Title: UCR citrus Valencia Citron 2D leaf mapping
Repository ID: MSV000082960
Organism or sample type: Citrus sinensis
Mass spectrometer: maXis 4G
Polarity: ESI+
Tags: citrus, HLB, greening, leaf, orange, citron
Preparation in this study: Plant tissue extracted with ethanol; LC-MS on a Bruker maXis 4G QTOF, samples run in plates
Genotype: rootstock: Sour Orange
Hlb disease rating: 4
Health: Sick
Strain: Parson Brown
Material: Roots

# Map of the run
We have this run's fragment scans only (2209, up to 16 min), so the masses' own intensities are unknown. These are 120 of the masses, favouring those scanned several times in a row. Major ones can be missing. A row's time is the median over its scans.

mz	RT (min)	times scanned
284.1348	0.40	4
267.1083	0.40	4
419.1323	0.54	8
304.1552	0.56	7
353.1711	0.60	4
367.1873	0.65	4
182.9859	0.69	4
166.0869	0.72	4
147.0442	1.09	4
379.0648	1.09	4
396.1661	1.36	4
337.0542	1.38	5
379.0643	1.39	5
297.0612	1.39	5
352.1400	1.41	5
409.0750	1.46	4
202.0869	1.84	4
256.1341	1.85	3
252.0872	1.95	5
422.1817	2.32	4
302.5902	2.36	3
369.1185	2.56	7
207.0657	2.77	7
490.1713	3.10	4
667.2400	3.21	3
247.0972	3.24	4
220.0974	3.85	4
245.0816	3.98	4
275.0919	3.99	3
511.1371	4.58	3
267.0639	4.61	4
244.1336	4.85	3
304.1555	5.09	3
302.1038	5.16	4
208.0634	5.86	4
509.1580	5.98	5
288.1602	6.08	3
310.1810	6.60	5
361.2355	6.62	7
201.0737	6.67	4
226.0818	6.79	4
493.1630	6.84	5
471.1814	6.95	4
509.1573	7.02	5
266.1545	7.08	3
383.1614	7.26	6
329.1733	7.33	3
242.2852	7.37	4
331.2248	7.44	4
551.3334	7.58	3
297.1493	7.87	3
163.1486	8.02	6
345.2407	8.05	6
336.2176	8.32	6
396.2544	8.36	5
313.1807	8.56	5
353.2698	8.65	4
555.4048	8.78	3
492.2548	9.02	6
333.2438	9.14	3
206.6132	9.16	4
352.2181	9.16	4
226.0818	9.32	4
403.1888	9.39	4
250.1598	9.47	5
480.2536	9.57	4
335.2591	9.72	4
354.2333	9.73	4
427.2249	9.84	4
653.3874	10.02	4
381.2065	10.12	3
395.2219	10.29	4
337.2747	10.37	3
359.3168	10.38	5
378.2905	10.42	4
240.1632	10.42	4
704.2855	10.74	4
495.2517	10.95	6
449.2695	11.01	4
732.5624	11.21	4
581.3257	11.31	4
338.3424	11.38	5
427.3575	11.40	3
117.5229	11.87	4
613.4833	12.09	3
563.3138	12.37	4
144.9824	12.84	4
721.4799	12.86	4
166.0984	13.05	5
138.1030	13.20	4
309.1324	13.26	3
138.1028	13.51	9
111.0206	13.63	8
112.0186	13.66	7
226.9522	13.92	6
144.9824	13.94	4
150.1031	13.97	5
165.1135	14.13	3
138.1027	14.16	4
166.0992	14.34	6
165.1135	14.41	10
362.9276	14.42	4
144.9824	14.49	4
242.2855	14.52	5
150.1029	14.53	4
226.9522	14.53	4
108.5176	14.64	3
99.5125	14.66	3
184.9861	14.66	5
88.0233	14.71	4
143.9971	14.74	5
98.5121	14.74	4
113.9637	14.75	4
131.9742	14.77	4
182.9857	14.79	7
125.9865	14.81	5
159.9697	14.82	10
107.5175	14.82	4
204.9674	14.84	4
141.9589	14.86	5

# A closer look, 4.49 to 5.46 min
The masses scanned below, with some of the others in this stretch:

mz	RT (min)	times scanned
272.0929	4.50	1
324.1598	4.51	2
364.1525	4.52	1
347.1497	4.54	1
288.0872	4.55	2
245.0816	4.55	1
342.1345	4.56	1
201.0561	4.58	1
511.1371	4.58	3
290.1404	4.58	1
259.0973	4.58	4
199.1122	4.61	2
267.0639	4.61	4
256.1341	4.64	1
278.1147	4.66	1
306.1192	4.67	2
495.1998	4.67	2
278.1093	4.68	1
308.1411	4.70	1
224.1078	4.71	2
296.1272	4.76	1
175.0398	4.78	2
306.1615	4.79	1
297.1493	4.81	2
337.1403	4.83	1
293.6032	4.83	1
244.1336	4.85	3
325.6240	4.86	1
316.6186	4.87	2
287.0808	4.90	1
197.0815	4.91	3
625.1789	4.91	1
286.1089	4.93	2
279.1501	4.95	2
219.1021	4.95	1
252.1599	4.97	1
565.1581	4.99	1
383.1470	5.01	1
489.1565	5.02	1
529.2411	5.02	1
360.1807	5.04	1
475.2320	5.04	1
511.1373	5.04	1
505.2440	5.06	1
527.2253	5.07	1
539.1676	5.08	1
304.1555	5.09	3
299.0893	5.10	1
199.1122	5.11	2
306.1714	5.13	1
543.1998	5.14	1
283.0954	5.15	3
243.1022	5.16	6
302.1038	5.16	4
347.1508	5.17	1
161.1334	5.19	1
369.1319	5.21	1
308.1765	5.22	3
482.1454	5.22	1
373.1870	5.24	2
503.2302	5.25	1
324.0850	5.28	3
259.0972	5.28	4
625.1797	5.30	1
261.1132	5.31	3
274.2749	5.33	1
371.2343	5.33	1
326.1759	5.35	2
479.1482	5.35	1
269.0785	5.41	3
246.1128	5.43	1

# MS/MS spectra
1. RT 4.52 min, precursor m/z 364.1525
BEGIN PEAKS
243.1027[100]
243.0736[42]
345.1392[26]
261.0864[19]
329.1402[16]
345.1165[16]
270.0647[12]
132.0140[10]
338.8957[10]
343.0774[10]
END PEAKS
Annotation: Tentative composition C20H23NNaO4+.
Peaks: 243.1027: C15H15O3+

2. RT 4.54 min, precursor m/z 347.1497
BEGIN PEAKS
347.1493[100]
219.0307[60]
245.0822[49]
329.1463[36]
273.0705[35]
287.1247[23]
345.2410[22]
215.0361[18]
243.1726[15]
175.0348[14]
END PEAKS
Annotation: Tentative composition C19H23O6+.

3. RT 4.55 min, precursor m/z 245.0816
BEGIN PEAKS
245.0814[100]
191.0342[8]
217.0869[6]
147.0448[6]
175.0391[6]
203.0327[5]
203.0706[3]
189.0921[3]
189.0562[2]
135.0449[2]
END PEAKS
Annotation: Ion C14H13O4+, likely [M+H]+ of C14H12O4; structure open. Class: Coumarins and derivatives.
Peaks: 135.0449: C8H7O2+; 147.0448: C9H7O2+ loss of C5H6O2; 175.0391: C10H7O3+ loss of C4H6O; 189.0921: C12H13O2+ loss of C2O2; 191.0342: C10H7O4+ loss of C4H6; 203.0706: C12H11O3+ loss of C2H2O; 217.0869: C13H13O3+ loss of CO; 245.0814: C14H13O4+ precursor

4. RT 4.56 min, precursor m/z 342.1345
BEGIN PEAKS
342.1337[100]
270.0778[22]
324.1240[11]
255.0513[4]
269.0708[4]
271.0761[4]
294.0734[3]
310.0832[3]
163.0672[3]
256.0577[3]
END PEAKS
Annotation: Ion C19H20NO5+, likely [M+H]+ of C19H19NO5; structure open.

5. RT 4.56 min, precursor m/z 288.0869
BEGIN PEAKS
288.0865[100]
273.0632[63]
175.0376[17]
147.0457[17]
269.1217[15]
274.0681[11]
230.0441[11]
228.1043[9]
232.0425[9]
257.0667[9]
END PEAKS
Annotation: Tentative composition C15H14NO5+. A better scan would help confirm this.

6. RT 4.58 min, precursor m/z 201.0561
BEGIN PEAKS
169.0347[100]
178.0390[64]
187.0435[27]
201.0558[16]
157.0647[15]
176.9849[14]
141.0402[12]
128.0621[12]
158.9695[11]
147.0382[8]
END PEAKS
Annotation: Tentative composition C12H9O3+. Possibly formed in the source. Much of the strong signal is not assigned to this ion.

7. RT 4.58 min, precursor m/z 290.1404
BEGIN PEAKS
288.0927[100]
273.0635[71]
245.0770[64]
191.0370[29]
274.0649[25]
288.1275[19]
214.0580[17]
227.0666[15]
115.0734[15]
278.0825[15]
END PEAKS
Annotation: Tentative composition C16H20NO4+. A better scan would help confirm this. Much of the strong signal is not assigned to this ion.

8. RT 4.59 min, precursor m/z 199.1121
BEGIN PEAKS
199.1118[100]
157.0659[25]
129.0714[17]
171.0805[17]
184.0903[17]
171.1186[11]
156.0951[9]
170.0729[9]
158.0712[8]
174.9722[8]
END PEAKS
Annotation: Ion formula C14H15O+; adduct and structure open. A better scan would help confirm this.

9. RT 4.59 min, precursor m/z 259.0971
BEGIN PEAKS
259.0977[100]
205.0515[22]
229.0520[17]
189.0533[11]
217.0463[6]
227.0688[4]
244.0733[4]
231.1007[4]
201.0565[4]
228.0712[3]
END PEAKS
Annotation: Ion formula C15H15O4+; adduct and structure open. A better scan would help confirm this.

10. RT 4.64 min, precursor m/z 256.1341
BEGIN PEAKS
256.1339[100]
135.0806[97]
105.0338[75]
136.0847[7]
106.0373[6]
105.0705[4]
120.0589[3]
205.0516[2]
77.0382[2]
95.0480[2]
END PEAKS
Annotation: Ion formula C16H18NO2+; adduct and structure open. Class: Benzene and substituted derivatives.
Peaks: 105.0338: C7H5O+; 135.0806: C9H11O+; 256.1339: C16H18NO2+ precursor

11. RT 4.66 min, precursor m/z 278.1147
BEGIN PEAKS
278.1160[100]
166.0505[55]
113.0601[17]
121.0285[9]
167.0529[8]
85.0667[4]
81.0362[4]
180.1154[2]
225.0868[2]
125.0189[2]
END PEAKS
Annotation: Low-mass fragments fit 113.0601 C6H9O2+. Candidate ion formulas, none certain: C13H16N3O4+, score 0.31. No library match.

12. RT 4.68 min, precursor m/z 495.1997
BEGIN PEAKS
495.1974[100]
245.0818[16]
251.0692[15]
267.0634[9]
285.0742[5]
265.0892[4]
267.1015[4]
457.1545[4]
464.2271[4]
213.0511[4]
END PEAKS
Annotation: Tentative composition C26H32NaO8+.

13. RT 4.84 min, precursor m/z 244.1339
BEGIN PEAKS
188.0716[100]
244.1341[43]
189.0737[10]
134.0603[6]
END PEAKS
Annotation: Ion C15H18NO2+, likely [M+H]+ of C15H17NO2; structure open.
Structure candidates for C15H17NO2 [M+H]+, most likely first: Cn1c(=O)c2c(c3ccccc31)OC(C)(C)CC2 (20%); other (80%)
Peaks: 134.0603: C8H8NO+; 188.0716: C11H10NO2+ loss of C4H8; 244.1341: C15H18NO2+ precursor

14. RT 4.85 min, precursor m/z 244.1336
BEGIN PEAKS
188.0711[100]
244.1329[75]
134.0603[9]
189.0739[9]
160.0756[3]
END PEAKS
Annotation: Ion C15H18NO2+, likely [M+H]+ of C15H17NO2; structure open. Class: Quinolines and derivatives.
Structure candidates for C15H17NO2 [M+H]+, most likely first: Cn1c(=O)c2c(c3ccccc31)OC(C)(C)CC2 (20%); other (80%)
Peaks: 134.0603: C8H8NO+; 188.0711: C11H10NO2+ loss of C4H8; 244.1329: C15H18NO2+ precursor

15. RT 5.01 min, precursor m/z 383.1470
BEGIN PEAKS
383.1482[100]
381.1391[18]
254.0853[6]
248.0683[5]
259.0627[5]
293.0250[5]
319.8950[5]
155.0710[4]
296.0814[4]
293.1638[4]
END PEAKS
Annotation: Tentative composition C20H24NaO6+.

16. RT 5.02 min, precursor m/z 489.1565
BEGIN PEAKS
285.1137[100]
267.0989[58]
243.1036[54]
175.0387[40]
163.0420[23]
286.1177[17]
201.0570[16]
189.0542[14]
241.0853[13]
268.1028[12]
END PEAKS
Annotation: No formula scored well. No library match.

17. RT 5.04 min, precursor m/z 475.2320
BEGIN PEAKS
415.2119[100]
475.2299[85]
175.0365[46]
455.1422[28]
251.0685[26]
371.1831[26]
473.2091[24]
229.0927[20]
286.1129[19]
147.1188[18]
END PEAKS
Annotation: Tentative composition C24H36NaO8+.

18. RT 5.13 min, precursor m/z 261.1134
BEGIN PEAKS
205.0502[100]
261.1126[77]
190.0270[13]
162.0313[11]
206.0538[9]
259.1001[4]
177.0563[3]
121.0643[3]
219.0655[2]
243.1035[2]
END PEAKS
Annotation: Ion formula C15H17O4+; adduct and structure open. Class: Coumarins and derivatives.
Peaks: 162.0313: C9H6O3+•; 190.0270: C10H6O4+•; 205.0502: C11H9O4+ loss of C4H8; 261.1126: C15H17O4+ precursor

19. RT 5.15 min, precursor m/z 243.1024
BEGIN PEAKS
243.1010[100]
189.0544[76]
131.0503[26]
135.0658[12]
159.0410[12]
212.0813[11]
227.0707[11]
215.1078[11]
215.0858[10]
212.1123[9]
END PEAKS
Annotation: Ion formula C15H15O3+; adduct and structure open. Class: Coumarins and derivatives.
Peaks: 131.0503: C9H7O+; 189.0544: C11H9O3+ loss of C4H6; 215.1078: C14H15O2+ loss of CO; 227.0707: C14H11O3+ loss of CH4; 243.1010: C15H15O3+ precursor

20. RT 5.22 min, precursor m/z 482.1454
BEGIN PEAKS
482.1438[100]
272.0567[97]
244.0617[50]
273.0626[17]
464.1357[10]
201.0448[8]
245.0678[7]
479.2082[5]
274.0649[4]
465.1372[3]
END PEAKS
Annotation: Ion C25H24NO9+, likely [M+H]+ of C25H23NO9; structure open. Class: Benzodioxanes.
Peaks: 244.0617: C13H10NO4+; 272.0567: C14H10NO5+; 464.1357: C25H22NO8+ loss of H2O; 482.1438: C25H24NO9+ precursor

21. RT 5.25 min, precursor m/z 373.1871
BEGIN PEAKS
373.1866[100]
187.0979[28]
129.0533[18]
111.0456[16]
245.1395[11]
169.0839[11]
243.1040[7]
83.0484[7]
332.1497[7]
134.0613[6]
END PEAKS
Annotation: Ion formula C18H29O8+; adduct and structure open. A better scan would help confirm this.

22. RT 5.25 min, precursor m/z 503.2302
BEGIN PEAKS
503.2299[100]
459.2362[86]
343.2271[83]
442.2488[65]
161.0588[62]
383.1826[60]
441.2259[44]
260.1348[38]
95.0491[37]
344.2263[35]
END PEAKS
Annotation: Low-mass fragments fit 95.0491 C6H7O+. No formula scored well. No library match.

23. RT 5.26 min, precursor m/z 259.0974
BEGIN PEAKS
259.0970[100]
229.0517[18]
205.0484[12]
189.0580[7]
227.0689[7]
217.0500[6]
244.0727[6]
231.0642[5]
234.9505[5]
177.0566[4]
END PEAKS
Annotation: Ion formula C15H15O4+; adduct and structure open.

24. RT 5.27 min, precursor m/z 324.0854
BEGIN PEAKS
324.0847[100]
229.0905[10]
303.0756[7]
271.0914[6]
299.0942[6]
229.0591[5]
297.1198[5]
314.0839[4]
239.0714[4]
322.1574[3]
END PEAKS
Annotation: Ion formula C16H15NNaO5+; adduct and structure open. Another ion of the same compound would help confirm this.

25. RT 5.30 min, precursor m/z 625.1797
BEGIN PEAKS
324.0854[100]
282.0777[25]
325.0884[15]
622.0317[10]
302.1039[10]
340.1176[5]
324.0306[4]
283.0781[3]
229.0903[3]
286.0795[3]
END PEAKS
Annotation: Ion formula C32H30N2NaO10+; adduct and structure open.
Peaks: 282.0777: C16H12NO4+; 302.1039: C16H16NO5+; 324.0854: C16H15NNaO5+; 340.1176: C19H18NO5+

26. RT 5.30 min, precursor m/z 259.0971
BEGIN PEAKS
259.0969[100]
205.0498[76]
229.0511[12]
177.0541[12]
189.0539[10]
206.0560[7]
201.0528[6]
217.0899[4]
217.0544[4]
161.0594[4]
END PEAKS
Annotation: Ion formula C15H15O4+; adduct and structure open. A better scan would help confirm this.
Peaks: 161.0594: C10H9O2+ loss of C5H6O2; 177.0541: C10H9O3+ loss of C5H6O; 205.0498: C11H9O4+ loss of C4H6; 259.0969: C15H15O4+ precursor

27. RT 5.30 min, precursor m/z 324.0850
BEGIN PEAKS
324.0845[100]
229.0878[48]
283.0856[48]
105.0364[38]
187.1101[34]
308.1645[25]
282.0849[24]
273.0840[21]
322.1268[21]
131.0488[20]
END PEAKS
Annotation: Ion formula C16H15NNaO5+; adduct and structure open. Another ion of the same compound would help confirm this.

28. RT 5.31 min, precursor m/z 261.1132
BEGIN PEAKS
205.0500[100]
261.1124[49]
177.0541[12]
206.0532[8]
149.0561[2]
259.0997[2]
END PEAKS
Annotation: Ion C15H17O4+, likely [M+H]+ of C15H16O4; structure open.
Peaks: 177.0541: C10H9O3+ loss of C5H8O; 205.0500: C11H9O4+ loss of C4H8; 261.1124: C15H17O4+ precursor

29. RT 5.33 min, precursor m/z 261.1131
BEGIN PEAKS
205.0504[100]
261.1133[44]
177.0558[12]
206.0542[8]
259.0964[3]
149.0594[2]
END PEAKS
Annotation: Ion C15H17O4+, likely [M+H]+ of C15H16O4; structure open. Class: Coumarins and derivatives.
Peaks: 177.0558: C10H9O3+ loss of C5H8O; 205.0504: C11H9O4+ loss of C4H8; 261.1133: C15H17O4+ precursor

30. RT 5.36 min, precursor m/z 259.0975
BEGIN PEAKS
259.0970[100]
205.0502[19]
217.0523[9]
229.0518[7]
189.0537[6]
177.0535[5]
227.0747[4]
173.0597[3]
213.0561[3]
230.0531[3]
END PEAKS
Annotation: Ion C15H15O4+, likely [M+H]+ of C15H14O4; structure open.

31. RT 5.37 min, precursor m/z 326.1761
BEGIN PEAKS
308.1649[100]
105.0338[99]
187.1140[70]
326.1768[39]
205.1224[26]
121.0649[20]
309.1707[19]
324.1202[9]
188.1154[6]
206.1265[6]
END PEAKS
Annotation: Ion C20H24NO3+, likely [M+H]+ of C20H23NO3; structure open.
Peaks: 105.0338: C7H5O+; 121.0649: C8H9O+; 205.1224: C13H17O2+; 308.1649: C20H22NO2+ loss of H2O; 326.1768: C20H24NO3+ precursor

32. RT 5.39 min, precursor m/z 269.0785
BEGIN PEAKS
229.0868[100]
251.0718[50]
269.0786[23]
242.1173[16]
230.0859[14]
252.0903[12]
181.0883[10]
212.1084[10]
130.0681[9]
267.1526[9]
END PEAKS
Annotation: Tentative composition C14H14NaO4+. A better scan would help confirm this.

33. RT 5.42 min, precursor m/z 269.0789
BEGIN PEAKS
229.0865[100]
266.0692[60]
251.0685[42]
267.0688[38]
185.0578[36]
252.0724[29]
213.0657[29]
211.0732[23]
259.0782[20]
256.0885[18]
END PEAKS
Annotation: Tentative composition C14H14NaO4+. Much of the strong signal is not assigned to this ion.

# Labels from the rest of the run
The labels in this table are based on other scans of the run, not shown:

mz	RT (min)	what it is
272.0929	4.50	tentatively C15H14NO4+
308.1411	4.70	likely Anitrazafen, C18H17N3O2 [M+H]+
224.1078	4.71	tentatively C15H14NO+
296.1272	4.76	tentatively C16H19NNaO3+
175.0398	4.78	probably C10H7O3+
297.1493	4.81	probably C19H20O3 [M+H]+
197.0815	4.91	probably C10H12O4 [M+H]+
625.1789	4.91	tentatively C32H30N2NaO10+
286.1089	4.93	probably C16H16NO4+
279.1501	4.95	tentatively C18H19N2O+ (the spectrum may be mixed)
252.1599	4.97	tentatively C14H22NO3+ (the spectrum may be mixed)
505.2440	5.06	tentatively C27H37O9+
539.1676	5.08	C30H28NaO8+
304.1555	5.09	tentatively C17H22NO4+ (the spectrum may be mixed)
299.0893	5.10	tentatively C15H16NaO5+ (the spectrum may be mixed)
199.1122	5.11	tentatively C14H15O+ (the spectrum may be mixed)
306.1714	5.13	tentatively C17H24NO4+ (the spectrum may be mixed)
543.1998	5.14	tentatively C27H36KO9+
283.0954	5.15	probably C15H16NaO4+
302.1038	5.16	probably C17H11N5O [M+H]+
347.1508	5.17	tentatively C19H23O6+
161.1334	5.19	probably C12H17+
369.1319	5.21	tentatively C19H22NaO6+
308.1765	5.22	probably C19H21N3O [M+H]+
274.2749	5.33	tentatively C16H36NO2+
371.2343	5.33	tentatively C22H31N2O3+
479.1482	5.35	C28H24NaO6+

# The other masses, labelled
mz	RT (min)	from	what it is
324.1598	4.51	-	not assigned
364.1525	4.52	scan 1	tentatively C20H23NNaO4+
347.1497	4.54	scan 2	tentatively C19H23O6+
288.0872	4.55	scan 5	tentatively C15H14NO5+
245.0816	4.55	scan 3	probably C14H12O4 [M+H]+
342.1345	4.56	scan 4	probably C19H19NO5 [M+H]+
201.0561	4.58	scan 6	tentatively C12H9O3+ (the spectrum may be mixed)
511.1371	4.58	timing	probably [2M+Na]+ of the molecule that gives 245.0816 (C14H12O4)
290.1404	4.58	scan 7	tentatively C16H20NO4+ (the spectrum may be mixed)
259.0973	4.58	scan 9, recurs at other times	probably C15H15O4+ (perhaps background, or a peak's tail)
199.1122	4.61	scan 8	probably C14H15O+
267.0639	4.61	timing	probably [M+Na]+ of the molecule that gives 245.0816 (C14H12O4)
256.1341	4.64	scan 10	C16H18NO2+
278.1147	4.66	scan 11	not assigned
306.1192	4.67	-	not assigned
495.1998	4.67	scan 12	tentatively C26H32NaO8+
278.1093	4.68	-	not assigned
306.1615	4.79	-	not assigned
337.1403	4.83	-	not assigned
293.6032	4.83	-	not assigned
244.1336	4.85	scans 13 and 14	probably C15H17NO2 [M+H]+
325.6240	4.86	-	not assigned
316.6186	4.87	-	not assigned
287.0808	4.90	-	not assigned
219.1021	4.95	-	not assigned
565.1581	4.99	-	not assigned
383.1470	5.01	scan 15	tentatively C20H24NaO6+
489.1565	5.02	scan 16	not assigned
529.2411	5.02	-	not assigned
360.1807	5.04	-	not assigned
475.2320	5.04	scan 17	tentatively C24H36NaO8+
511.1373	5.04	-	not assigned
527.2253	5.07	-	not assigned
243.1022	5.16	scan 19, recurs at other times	C15H15O3+ (perhaps background, or a peak's tail)
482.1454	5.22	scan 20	probably C25H23NO9 [M+H]+
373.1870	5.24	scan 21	probably C18H29O8+
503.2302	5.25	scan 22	not assigned
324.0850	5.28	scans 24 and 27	probably C16H15NNaO5+
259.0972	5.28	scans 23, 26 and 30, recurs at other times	probably C15H14O4 [M+H]+ (perhaps background, or a peak's tail)
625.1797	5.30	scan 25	C32H30N2NaO10+
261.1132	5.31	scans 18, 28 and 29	probably C15H16O4 [M+H]+
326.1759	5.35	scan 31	probably C20H23NO3 [M+H]+
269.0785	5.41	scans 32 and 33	tentatively C14H14NaO4+
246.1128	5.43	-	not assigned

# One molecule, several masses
- At 4.55 min, 3 masses probably come from one molecule, C14H12O4: 245.0816 [M+H]+, 267.0639 [M+Na]+ and 511.1371 [2M+Na]+.